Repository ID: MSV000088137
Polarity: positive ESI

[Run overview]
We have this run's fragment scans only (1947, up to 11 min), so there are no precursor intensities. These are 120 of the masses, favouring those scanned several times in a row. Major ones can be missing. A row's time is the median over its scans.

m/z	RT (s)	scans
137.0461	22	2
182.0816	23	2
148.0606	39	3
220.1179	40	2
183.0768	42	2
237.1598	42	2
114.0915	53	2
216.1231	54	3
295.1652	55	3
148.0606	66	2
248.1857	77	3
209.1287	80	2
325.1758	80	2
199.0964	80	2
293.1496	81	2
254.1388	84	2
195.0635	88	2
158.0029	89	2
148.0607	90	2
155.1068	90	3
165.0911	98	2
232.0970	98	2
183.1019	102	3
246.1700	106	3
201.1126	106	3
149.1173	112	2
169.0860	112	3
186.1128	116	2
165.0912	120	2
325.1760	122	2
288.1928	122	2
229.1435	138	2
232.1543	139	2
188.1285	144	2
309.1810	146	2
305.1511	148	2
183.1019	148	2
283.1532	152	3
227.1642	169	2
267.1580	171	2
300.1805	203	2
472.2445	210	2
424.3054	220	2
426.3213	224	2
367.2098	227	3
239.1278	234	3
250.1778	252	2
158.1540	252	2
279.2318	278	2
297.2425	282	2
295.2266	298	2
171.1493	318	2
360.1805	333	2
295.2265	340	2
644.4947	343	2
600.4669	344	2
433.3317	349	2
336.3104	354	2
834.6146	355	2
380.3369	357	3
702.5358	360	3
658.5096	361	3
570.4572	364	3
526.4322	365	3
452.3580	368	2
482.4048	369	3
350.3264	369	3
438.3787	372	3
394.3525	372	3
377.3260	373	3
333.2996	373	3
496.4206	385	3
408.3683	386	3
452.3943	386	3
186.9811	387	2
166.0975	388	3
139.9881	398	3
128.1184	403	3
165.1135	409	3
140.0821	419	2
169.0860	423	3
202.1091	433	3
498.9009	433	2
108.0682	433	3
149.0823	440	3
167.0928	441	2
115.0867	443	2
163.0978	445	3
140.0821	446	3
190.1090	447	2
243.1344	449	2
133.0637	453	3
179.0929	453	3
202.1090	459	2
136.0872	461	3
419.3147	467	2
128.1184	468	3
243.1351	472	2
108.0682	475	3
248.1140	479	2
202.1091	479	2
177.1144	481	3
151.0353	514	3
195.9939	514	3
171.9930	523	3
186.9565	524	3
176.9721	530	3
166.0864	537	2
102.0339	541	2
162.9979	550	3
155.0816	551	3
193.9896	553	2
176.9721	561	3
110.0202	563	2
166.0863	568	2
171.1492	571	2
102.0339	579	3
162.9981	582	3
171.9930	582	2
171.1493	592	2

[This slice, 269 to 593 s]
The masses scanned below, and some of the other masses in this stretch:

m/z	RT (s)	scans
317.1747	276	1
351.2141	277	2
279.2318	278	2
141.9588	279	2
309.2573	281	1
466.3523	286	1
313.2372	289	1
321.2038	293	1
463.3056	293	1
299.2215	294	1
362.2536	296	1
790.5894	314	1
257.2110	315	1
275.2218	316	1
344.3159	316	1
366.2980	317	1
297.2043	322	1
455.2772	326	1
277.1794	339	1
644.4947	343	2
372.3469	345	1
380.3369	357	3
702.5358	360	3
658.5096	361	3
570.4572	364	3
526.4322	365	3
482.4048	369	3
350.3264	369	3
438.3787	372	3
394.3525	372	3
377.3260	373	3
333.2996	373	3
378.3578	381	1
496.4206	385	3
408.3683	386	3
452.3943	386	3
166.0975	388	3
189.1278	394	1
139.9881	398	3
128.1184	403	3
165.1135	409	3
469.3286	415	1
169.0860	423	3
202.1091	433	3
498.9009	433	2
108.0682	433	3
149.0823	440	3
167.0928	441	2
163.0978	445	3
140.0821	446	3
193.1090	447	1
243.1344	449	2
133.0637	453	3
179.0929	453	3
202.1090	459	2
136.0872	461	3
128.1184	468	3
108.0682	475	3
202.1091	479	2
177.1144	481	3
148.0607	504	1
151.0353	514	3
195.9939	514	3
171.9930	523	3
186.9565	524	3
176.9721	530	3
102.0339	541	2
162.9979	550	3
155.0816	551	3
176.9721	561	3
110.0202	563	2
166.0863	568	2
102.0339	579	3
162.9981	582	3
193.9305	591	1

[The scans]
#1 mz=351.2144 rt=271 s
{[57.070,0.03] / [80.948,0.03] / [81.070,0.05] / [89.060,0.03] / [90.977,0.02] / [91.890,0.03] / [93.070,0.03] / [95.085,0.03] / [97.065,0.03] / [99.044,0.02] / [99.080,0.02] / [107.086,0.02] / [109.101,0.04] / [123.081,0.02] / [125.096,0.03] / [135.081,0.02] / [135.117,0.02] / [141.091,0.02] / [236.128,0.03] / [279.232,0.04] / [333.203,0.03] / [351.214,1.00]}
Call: Ion C18H32NaO5+, likely [M+Na]+ of C18H32O5; structure open. This scan alone may not settle the call. Estimated probability 0.75.
Annotated peaks:
351.214: C18H32NaO5+ precursor
333.203: C18H30NaO4+
141.091: C8H13O2+
135.117: C10H15+
135.081: C9H11O+
125.096: C8H13O+
123.081: C8H11O+
109.101: C8H13+
107.086: C8H11+
99.080: C6H11O+
99.044: C5H7O2+
97.065: C6H9O+
95.085: C7H11+
93.070: C7H9+
81.070: C6H9+
57.070: C4H9+

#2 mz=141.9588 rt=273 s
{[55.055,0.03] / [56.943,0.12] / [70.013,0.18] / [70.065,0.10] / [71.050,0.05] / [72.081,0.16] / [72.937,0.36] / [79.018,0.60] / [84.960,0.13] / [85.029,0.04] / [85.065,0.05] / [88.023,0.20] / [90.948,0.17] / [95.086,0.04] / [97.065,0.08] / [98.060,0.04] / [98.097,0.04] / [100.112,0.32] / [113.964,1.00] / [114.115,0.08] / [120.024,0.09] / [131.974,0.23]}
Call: Reads as iron adduct ion (FeC3H4NO2+). This scan alone may not settle the call. Estimated probability 0.95.

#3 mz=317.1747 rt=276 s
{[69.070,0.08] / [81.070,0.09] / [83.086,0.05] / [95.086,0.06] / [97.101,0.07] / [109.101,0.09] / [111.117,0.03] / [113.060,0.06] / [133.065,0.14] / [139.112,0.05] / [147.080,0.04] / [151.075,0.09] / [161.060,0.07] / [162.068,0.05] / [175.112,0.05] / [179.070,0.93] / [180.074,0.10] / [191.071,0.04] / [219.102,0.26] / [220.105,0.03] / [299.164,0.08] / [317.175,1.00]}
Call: Ion formula C19H25O4+; adduct and structure open. Estimated probability 0.99.
Annotated peaks:
317.175: C19H25O4+ precursor
299.164: C19H23O3+
219.102: C13H15O3+
191.071: C11H11O3+
179.070: C10H11O3+
175.112: C12H15O+
161.060: C10H9O2+
151.075: C9H11O2+
147.080: C10H11O+
139.112: C9H15O+
133.065: C9H9O+
113.060: C6H9O2+
109.101: C8H13+
97.101: C7H13+
95.086: C7H11+
83.086: C6H11+
81.070: C6H9+
69.070: C5H9+

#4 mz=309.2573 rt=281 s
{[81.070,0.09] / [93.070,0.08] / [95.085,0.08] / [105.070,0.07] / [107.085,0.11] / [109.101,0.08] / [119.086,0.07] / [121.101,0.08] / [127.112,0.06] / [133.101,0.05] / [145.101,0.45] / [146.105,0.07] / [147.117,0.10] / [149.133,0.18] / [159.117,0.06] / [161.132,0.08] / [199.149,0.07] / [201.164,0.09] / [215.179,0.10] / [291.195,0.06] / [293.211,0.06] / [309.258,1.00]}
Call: Ion formula C23H33+; adduct and structure open. May be an in-source fragment. Estimated probability 0.97.
Annotated peaks:
309.258: C23H33+ precursor
215.179: C16H23+
201.164: C15H21+
199.149: C15H19+
161.132: C12H17+
159.117: C12H15+
149.133: C11H17+
147.117: C11H15+
145.101: C11H13+
133.101: C10H13+
121.101: C9H13+
119.086: C9H11+
109.101: C8H13+
107.085: C8H11+
105.070: C8H9+
95.085: C7H11+
93.070: C7H9+
81.070: C6H9+

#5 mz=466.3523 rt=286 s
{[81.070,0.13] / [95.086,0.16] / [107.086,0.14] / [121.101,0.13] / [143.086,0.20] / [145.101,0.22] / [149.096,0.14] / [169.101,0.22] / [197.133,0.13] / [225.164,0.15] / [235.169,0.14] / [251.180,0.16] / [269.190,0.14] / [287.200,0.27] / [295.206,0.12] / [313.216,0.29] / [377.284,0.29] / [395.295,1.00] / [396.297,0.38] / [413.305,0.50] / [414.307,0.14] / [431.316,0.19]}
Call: Ion C27H48NO5+, likely [M+NH4]+ of C27H44O5; structure open. Estimated probability 0.95. Likely class: Steroids and steroid derivatives.
Chance of each structure for C27H44O5 [M+NH4]+:
3alpha,12alpha-Dihydroxy-7-oxo-5beta-cholestan-26-oic acid, CC(CCCC(C)C1CCC2C3C(=O)CC4CC(O)CCC4(C)C3CC(O)C12C)C(=O)O (15%)
CC1(C)CCC(C(C)(O)C2CCC3(O)C4=CCC5CC(O)C(O)CC5(C)C4CCC23C)O1 (4%)
none of these (81%)
Annotated peaks:
431.316: C27H43O4+
413.305: C27H41O3+
395.295: C27H39O2+
377.284: C27H37O+
251.180: C19H23+
235.169: C15H23O2+
225.164: C17H21+
197.133: C15H17+
169.101: C13H13+
149.096: C10H13O+
145.101: C11H13+
143.086: C11H11+
121.101: C9H13+
107.086: C8H11+
95.086: C7H11+
81.070: C6H9+

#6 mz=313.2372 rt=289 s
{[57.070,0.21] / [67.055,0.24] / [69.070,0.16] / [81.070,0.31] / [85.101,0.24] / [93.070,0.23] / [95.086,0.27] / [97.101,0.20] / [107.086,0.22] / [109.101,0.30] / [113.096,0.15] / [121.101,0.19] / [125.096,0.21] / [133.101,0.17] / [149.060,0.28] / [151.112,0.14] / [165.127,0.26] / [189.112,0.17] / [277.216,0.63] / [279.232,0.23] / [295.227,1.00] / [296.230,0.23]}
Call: Ion formula C18H33O4+; adduct and structure open. Estimated probability 1.00.
Annotated peaks:
295.227: C18H31O3+
277.216: C18H29O2+
189.112: C9H17O4+
165.127: C11H17O+
151.112: C10H15O+
149.060: C9H9O2+
133.101: C10H13+
125.096: C8H13O+
121.101: C9H13+
113.096: C7H13O+
109.101: C8H13+
107.086: C8H11+
97.101: C7H13+
95.086: C7H11+
93.070: C7H9+
85.101: C6H13+
81.070: C6H9+
69.070: C5H9+
67.055: C5H7+
57.070: C4H9+

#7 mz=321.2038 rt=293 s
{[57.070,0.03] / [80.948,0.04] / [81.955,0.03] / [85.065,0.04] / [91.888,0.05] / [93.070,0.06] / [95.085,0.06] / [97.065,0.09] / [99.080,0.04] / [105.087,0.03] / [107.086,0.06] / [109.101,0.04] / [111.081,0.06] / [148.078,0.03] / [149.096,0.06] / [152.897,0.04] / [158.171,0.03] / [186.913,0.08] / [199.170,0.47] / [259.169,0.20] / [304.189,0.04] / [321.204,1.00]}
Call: Ion C17H30NaO4+, likely [M+Na]+ of C17H30O4; structure open. Another ion of the same compound would help confirm this. Estimated probability 0.92.
Annotated peaks:
321.204: C17H30NaO4+ precursor
199.170: C12H23O2+
149.096: C10H13O+
111.081: C7H11O+
109.101: C8H13+
107.086: C8H11+
99.080: C6H11O+
97.065: C6H9O+
95.085: C7H11+
93.070: C7H9+
85.065: C5H9O+
57.070: C4H9+

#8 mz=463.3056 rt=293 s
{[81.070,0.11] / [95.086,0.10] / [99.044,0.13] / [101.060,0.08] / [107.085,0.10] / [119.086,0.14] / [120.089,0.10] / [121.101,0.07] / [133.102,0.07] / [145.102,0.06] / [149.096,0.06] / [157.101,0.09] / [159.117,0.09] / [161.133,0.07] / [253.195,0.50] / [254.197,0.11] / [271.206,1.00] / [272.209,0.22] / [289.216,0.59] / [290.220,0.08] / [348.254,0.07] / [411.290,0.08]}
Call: Ion C27H43O6+, likely [M+H]+ of C27H42O6; structure open. Estimated probability 0.92.
Annotated peaks:
289.216: C19H29O2+
271.206: C19H27O+
253.195: C19H25+
161.133: C12H17+
159.117: C12H15+
157.101: C12H13+
149.096: C10H13O+
145.102: C11H13+
133.102: C10H13+
121.101: C9H13+
119.086: C9H11+
107.085: C8H11+
101.060: C5H9O2+
99.044: C5H7O2+
95.086: C7H11+
81.070: C6H9+

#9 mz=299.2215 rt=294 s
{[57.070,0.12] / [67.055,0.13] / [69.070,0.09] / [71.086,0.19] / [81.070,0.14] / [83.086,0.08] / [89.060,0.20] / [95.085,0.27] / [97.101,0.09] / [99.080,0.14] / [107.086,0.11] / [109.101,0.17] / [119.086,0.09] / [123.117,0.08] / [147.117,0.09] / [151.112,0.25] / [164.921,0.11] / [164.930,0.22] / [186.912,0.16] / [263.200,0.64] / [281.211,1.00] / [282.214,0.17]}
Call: Appears at about the same time as scan 7, and together they fit one molecule, C17H30O4, as [M+Na]+ there and [M+H]+ here. The ion is then C17H31O4+.
Annotated peaks:
281.211: C17H29O3+
263.200: C17H27O2+
151.112: C10H15O+
147.117: C11H15+
123.117: C9H15+
119.086: C9H11+
109.101: C8H13+
107.086: C8H11+
99.080: C6H11O+
97.101: C7H13+
95.085: C7H11+
83.086: C6H11+
81.070: C6H9+
71.086: C5H11+
69.070: C5H9+
67.055: C5H7+
57.070: C4H9+

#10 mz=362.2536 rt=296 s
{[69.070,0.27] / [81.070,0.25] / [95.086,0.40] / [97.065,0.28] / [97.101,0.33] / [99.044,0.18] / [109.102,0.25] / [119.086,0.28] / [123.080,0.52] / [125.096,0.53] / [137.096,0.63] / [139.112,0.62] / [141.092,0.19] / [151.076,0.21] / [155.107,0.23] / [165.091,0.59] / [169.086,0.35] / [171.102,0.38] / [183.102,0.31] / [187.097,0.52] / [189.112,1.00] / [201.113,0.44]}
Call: Ion C18H36NO6+, likely [M+NH4]+ of C18H32O6; structure open. Estimated probability 0.98.
Annotated peaks:
201.113: C10H17O4+
189.112: C9H17O4+
187.097: C9H15O4+
183.102: C10H15O3+
171.102: C9H15O3+
169.086: C9H13O3+
165.091: C10H13O2+
155.107: C9H15O2+
151.076: C9H11O2+
141.092: C8H13O2+
139.112: C9H15O+
137.096: C9H13O+
125.096: C8H13O+
123.080: C8H11O+
119.086: C9H11+
109.102: C8H13+
99.044: C5H7O2+
97.101: C7H13+
97.065: C6H9O+
95.086: C7H11+
81.070: C6H9+
69.070: C5H9+

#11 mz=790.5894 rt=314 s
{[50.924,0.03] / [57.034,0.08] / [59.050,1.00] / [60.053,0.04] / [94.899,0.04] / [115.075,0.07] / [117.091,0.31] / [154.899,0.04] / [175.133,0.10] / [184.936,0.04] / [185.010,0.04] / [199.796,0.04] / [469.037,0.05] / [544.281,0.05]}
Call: [M+NH4]+ of C39H80O14, probably CC(O)COC(C)COC(C)COC(C)COC(C)COC(C)COC(C)COC(C)COC(C)COC(C)COC(C)COC(C)COC(C)CO. Estimated probability 0.76. Likely class: Organooxygen compounds.
Chance of each structure for C39H80O14 [M+NH4]+:
CC(O)COC(C)COC(C)COC(C)COC(C)COC(C)COC(C)COC(C)COC(C)COC(C)COC(C)COC(C)COC(C)CO (76%)
none of these (24%)
Annotated peaks:
175.133: C9H19O3+
117.091: C6H13O2+
115.075: C6H11O2+
59.050: C3H7O+
57.034: C3H5O+

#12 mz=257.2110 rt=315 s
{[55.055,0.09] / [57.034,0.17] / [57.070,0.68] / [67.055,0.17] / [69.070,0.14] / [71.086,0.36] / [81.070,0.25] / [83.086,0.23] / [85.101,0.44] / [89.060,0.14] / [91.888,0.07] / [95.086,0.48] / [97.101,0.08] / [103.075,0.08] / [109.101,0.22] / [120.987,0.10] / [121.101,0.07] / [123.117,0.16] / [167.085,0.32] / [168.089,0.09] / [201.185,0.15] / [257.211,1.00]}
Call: Ion formula C15H29O3+; adduct and structure open. Estimated probability 1.00.
Annotated peaks:
257.211: C15H29O3+ precursor
201.185: C12H25O2+
123.117: C9H15+
121.101: C9H13+
109.101: C8H13+
103.075: C5H11O2+
97.101: C7H13+
95.086: C7H11+
85.101: C6H13+
83.086: C6H11+
81.070: C6H9+
71.086: C5H11+
69.070: C5H9+
67.055: C5H7+
57.070: C4H9+
57.034: C3H5O+
55.055: C4H7+

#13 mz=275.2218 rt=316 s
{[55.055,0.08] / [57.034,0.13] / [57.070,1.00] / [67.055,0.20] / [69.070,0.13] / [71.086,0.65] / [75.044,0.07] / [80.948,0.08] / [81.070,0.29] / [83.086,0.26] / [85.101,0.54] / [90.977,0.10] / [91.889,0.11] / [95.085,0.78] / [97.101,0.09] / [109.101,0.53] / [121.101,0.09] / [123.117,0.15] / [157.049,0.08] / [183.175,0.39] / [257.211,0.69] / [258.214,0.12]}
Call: [M+H]+ of MG 12:0, C15H30O4. Estimated probability 0.94.
Annotated peaks:
257.211: C15H29O3+
183.175: C12H23O+
123.117: C9H15+
121.101: C9H13+
109.101: C8H13+
97.101: C7H13+
95.085: C7H11+
85.101: C6H13+
83.086: C6H11+
81.070: C6H9+
75.044: C3H7O2+
71.086: C5H11+
69.070: C5H9+
67.055: C5H7+
57.070: C4H9+
57.034: C3H5O+
55.055: C4H7+

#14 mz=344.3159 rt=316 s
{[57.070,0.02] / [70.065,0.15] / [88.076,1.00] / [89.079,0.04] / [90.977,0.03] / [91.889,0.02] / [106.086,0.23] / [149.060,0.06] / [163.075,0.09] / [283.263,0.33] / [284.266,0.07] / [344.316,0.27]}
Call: [M+H]+ of C20H41NO3; a weak lead is N,N-bis(2-hydroxyethyl)hexadecanamide, CCCCCCCCCCCCCCCC(=O)N(CCO)CCO or something close to it. Estimated probability 0.64.
Annotated peaks:
344.316: C20H42NO3+ precursor
283.263: C18H35O2+
106.086: C4H12NO2+
88.076: C4H10NO+
70.065: C4H8N+

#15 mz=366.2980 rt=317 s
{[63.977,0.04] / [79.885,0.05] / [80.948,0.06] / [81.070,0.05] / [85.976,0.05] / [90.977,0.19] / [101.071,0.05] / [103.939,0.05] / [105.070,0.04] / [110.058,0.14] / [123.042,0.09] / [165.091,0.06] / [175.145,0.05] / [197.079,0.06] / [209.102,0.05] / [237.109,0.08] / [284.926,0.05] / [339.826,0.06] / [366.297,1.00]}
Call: Appears at about the same time as scan 14, and together they fit one molecule, C20H41NO3, as [M+H]+ there and [M+Na]+ here. So this ion is probably C20H41NNaO3+.

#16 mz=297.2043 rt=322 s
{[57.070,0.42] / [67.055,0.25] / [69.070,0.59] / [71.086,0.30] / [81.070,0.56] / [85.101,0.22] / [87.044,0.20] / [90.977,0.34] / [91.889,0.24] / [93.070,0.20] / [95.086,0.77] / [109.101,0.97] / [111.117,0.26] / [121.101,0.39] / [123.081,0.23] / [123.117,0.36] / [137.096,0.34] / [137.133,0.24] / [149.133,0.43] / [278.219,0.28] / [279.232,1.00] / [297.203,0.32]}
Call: Ion formula probably C15H30NaO4+. Another ion of the same compound would help confirm this. Estimated probability 0.54.
Annotated peaks:
297.203: C15H30NaO4+ precursor
149.133: C11H17+
137.133: C10H17+
137.096: C9H13O+
123.117: C9H15+
123.081: C8H11O+
121.101: C9H13+
111.117: C8H15+
109.101: C8H13+
95.086: C7H11+
93.070: C7H9+
87.044: C4H7O2+
85.101: C6H13+
81.070: C6H9+
71.086: C5H11+
69.070: C5H9+
67.055: C5H7+
57.070: C4H9+

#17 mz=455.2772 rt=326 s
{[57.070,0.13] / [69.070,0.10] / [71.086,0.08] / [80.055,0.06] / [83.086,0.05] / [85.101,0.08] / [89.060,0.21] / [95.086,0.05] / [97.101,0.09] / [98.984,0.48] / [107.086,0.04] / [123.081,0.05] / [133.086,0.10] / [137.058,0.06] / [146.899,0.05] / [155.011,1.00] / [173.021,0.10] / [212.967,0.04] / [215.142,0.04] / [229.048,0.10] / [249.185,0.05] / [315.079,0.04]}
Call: A weak lead: LPG O-15:1, C21H43O8P, [M+H]+. Estimated probability 0.69.
Annotated peaks:
249.185: C16H25O2+
229.048: C6H14O7P+
173.021: C3H10O6P+
155.011: C3H8O5P+
133.086: C6H13O3+
123.081: C8H11O+
98.984: H4O4P+
97.101: C7H13+
95.086: C7H11+
89.060: C4H9O2+
85.101: C6H13+
83.086: C6H11+
71.086: C5H11+
69.070: C5H9+
57.070: C4H9+

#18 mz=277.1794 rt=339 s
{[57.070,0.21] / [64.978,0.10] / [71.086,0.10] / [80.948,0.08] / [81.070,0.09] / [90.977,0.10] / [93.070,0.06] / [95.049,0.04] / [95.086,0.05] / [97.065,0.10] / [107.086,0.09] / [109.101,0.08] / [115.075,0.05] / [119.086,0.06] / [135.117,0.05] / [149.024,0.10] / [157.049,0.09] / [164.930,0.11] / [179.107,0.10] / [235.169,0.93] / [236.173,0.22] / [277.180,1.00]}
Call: Ion formula probably C17H25O3+. Estimated probability 0.61.
Chance of each structure for C17H24O3 [M+H]+:
(2,6-ditert-butyl-4-formylphenyl) acetate, CC(=O)Oc1c(C(C)(C)C)cc(C=O)cc1C(C)(C)C (43%)
(2,4-ditert-butyl-6-formylphenyl) acetate, CC(=O)Oc1c(C=O)cc(C(C)(C)C)cc1C(C)(C)C (5%)
none of these (52%)
Annotated peaks:
277.180: C17H25O3+ precursor
235.169: C15H23O2+
179.107: C11H15O2+
149.024: C8H5O3+
135.117: C10H15+
119.086: C9H11+
115.075: C6H11O2+
109.101: C8H13+
107.086: C8H11+
97.065: C6H9O+
95.086: C7H11+
95.049: C6H7O+
93.070: C7H9+
81.070: C6H9+
71.086: C5H11+
57.070: C4H9+

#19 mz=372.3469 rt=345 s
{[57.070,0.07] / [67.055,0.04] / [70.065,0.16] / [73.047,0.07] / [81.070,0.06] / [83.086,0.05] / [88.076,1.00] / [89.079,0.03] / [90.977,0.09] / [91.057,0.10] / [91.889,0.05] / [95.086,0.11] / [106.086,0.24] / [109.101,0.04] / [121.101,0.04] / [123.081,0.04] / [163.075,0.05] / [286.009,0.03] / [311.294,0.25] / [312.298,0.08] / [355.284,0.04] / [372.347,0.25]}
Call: Ion C22H46NO3+, likely [M+H]+ of C22H45NO3; structure open. Estimated probability 0.86.
Annotated peaks:
372.347: C22H46NO3+ precursor
311.294: C20H39O2+
123.081: C8H11O+
121.101: C9H13+
109.101: C8H13+
106.086: C4H12NO2+
95.086: C7H11+
88.076: C4H10NO+
83.086: C6H11+
81.070: C6H9+
70.065: C4H8N+
57.070: C4H9+

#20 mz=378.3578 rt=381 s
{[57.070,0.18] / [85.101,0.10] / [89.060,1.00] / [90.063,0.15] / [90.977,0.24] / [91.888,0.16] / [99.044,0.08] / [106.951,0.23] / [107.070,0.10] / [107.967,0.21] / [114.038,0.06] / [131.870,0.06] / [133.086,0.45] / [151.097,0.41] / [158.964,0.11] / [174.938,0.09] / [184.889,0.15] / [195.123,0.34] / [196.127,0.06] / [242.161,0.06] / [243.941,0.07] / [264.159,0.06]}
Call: [M+NH4]+ of C21H44O4; a weak lead is 2-[2-(2-pentadecoxyethoxy)ethoxy]ethanol, CCCCCCCCCCCCCCCOCCOCCOCCO or something close to it. Estimated probability 0.54.
Annotated peaks:
151.097: C6H15O4+
107.070: C4H11O3+
99.044: C5H7O2+
85.101: C6H13+
57.070: C4H9+

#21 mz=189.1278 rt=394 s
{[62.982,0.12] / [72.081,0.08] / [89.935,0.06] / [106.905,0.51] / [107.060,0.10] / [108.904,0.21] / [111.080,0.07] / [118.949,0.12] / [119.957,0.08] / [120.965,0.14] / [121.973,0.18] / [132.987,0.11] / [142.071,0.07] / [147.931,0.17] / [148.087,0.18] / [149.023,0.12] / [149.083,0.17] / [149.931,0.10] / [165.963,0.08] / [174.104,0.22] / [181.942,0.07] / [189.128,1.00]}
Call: Neutral losses: C6H6 to 111.080. Small ions: 148.087 C8H10N3+.

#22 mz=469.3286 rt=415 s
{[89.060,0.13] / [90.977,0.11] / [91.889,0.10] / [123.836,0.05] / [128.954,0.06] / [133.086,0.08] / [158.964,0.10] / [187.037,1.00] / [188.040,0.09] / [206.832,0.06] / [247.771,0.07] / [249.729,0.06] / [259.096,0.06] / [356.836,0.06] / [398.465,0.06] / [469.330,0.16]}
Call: Ion formula probably C28H46NaO4+. This spectrum alone may not be enough to confirm it. Estimated probability 0.62.
Annotated peaks:
469.330: C28H46NaO4+ precursor
187.037: C9H8NaO3+

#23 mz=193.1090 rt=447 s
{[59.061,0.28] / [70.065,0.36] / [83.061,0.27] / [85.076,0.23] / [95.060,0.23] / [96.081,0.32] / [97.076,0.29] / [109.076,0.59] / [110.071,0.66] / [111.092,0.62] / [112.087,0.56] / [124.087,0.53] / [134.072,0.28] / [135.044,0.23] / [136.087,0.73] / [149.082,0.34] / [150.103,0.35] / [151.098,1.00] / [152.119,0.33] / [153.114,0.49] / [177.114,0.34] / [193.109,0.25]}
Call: Ion formula probably C9H13N4O+. This spectrum alone may not be enough to confirm it. Estimated probability 0.78.
Annotated peaks:
193.109: C9H13N4O+ precursor
151.098: C7H11N4+
150.103: C8H12N3+
149.082: C7H9N4+
136.087: C7H10N3+
134.072: C7H8N3+
124.087: C6H10N3+
112.087: C5H10N3+
111.092: C6H11N2+
110.071: C5H8N3+
109.076: C6H9N2+
97.076: C5H9N2+
96.081: C6H10N+
95.060: C5H7N2+
85.076: C4H9N2+
83.061: C4H7N2+
70.065: C4H8N+
59.061: C2H7N2+

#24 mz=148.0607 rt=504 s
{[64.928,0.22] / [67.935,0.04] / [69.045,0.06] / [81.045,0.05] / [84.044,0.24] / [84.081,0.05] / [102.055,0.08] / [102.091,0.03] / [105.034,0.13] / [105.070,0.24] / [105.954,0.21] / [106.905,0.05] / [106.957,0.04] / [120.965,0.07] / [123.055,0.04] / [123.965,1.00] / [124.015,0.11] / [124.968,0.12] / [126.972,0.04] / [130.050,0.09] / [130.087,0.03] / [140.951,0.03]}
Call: Ion formula C5H10NO4+; adduct and structure open. Some main peaks are unassigned, so the spectrum may be mixed.

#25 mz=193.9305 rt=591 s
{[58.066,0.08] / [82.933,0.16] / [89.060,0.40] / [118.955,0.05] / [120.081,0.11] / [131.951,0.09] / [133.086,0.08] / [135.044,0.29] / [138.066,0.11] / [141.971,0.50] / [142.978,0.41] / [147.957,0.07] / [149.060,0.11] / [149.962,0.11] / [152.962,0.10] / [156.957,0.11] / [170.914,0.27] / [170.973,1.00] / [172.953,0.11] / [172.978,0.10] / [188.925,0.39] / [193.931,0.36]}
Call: Reads as inorganic or metal-containing ion. Estimated probability 0.80.

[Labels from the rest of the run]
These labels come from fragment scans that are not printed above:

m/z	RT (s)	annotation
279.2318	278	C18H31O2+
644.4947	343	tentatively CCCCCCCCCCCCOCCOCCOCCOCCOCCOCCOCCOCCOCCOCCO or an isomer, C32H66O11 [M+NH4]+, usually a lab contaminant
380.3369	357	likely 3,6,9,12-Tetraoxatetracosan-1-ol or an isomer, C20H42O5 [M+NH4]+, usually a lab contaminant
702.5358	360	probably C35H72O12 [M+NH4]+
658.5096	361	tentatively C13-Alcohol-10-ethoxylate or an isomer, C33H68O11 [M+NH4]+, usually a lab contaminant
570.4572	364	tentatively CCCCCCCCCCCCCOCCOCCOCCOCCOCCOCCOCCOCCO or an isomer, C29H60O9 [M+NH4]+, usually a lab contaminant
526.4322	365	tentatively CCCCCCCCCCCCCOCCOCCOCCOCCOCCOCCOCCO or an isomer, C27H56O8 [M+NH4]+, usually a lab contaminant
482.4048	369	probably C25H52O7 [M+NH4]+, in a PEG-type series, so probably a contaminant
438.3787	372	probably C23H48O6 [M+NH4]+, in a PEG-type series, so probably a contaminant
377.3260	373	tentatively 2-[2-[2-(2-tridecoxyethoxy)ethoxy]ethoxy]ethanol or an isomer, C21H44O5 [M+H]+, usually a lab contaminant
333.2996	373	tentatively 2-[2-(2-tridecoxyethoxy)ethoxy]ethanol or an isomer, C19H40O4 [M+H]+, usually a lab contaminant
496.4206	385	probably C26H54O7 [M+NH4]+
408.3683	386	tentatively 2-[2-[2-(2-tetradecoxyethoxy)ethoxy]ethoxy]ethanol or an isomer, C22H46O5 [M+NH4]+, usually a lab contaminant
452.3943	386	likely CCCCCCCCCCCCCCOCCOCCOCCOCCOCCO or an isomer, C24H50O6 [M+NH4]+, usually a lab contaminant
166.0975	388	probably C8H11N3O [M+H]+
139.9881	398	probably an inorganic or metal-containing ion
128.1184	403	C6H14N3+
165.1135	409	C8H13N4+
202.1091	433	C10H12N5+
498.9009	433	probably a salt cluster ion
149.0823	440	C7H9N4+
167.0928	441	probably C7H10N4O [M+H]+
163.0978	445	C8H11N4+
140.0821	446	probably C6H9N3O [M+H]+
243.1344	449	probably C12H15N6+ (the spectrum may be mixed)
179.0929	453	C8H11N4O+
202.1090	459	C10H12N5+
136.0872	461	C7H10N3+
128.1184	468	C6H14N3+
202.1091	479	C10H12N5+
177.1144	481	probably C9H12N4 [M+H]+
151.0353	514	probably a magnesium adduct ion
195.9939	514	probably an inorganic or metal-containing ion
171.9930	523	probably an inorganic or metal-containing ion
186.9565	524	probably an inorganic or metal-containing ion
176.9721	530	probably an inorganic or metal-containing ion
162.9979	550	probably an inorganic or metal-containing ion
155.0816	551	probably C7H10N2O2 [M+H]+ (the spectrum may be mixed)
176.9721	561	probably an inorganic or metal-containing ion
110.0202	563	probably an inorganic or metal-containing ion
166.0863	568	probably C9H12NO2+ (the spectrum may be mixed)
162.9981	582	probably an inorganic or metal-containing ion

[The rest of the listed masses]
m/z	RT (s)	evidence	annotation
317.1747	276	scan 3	C19H25O4+
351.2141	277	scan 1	probably C18H32O5 [M+Na]+
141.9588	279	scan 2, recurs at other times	probably an iron adduct ion (perhaps background, or a peak's tail)
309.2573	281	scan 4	probably C23H33+
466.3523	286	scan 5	probably C27H44O5 [M+NH4]+
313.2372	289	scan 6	C18H33O4+
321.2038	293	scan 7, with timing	probably [M+Na]+ of the molecule that gives 299.2215 (C17H30O4)
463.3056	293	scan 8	probably C27H42O6 [M+H]+
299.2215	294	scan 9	probably C17H30O4 [M+H]+
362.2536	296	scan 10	probably C18H32O6 [M+NH4]+
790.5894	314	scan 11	likely CC(O)COC(C)COC(C)COC(C)COC(C)COC(C)COC(C)COC(C)COC(C)COC(C)COC(C)COC(C)COC(C)CO, C39H80O14 [M+NH4]+, usually a lab contaminant
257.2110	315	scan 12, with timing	probably [M+H-H2O]+ of the molecule that gives 275.2218 (MG 12:0)
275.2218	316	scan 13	MG 12:0, C15H30O4 [M+H]+
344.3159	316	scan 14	tentatively N,N-bis(2-hydroxyethyl)hexadecanamide or an isomer, C20H41NO3 [M+H]+, usually a lab contaminant
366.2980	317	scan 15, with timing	probably [M+Na]+ of the molecule that gives 344.3159 (tentatively N,N-bis(2-hydroxyethyl)hexadecanamide or an isomer), usually a lab contaminant
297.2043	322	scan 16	tentatively C15H30NaO4+
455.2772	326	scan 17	tentatively LPG O-15:1, C21H43O8P [M+H]+
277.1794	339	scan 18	tentatively C17H25O3+
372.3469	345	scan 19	probably C22H45NO3 [M+H]+
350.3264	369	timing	probably [M+NH4]+ of the molecule that gives 333.2996 (tentatively 2-[2-(2-tridecoxyethoxy)ethoxy]ethanol or an isomer), usually a lab contaminant
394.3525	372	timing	probably [M+NH4]+ of the molecule that gives 377.3260 (C21H44O5), usually a lab contaminant
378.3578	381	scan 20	tentatively 2-[2-(2-pentadecoxyethoxy)ethoxy]ethanol or an isomer, C21H44O4 [M+NH4]+, usually a lab contaminant
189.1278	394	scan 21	unlabelled
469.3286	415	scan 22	tentatively C28H46NaO4+
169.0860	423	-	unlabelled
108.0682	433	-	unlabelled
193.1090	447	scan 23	tentatively C9H13N4O+
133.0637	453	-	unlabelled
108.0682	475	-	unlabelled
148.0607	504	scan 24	probably C5H10NO4+ (the spectrum may be mixed)
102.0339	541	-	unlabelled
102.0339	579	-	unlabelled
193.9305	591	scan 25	probably an inorganic or metal-containing ion

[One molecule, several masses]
- At 294 s, 2 masses probably come from one molecule, C17H30O4: 299.2215 [M+H]+ and 321.2038 [M+Na]+.
- At 316 s, 2 masses probably come from one molecule, MG 12:0 (C15H30O4): 275.2218 [M+H]+ and 257.2110 [M+H-H2O]+.
- At 316 s, 2 masses probably come from one molecule, tentatively N,N-bis(2-hydroxyethyl)hexadecanamide or an isomer (C20H41NO3), usually a lab contaminant: 344.3159 [M+H]+ and 366.2980 [M+Na]+.
- At 373 s, 2 masses probably come from one molecule, tentatively 2-[2-[2-(2-tridecoxyethoxy)ethoxy]ethoxy]ethanol or an isomer (C21H44O5), usually a lab contaminant: 377.3260 [M+H]+ and 394.3525 [M+NH4]+.
- At 373 s, 2 masses probably come from one molecule, tentatively 2-[2-(2-tridecoxyethoxy)ethoxy]ethanol or an isomer (C19H40O4), usually a lab contaminant: 333.2996 [M+H]+ and 350.3264 [M+NH4]+.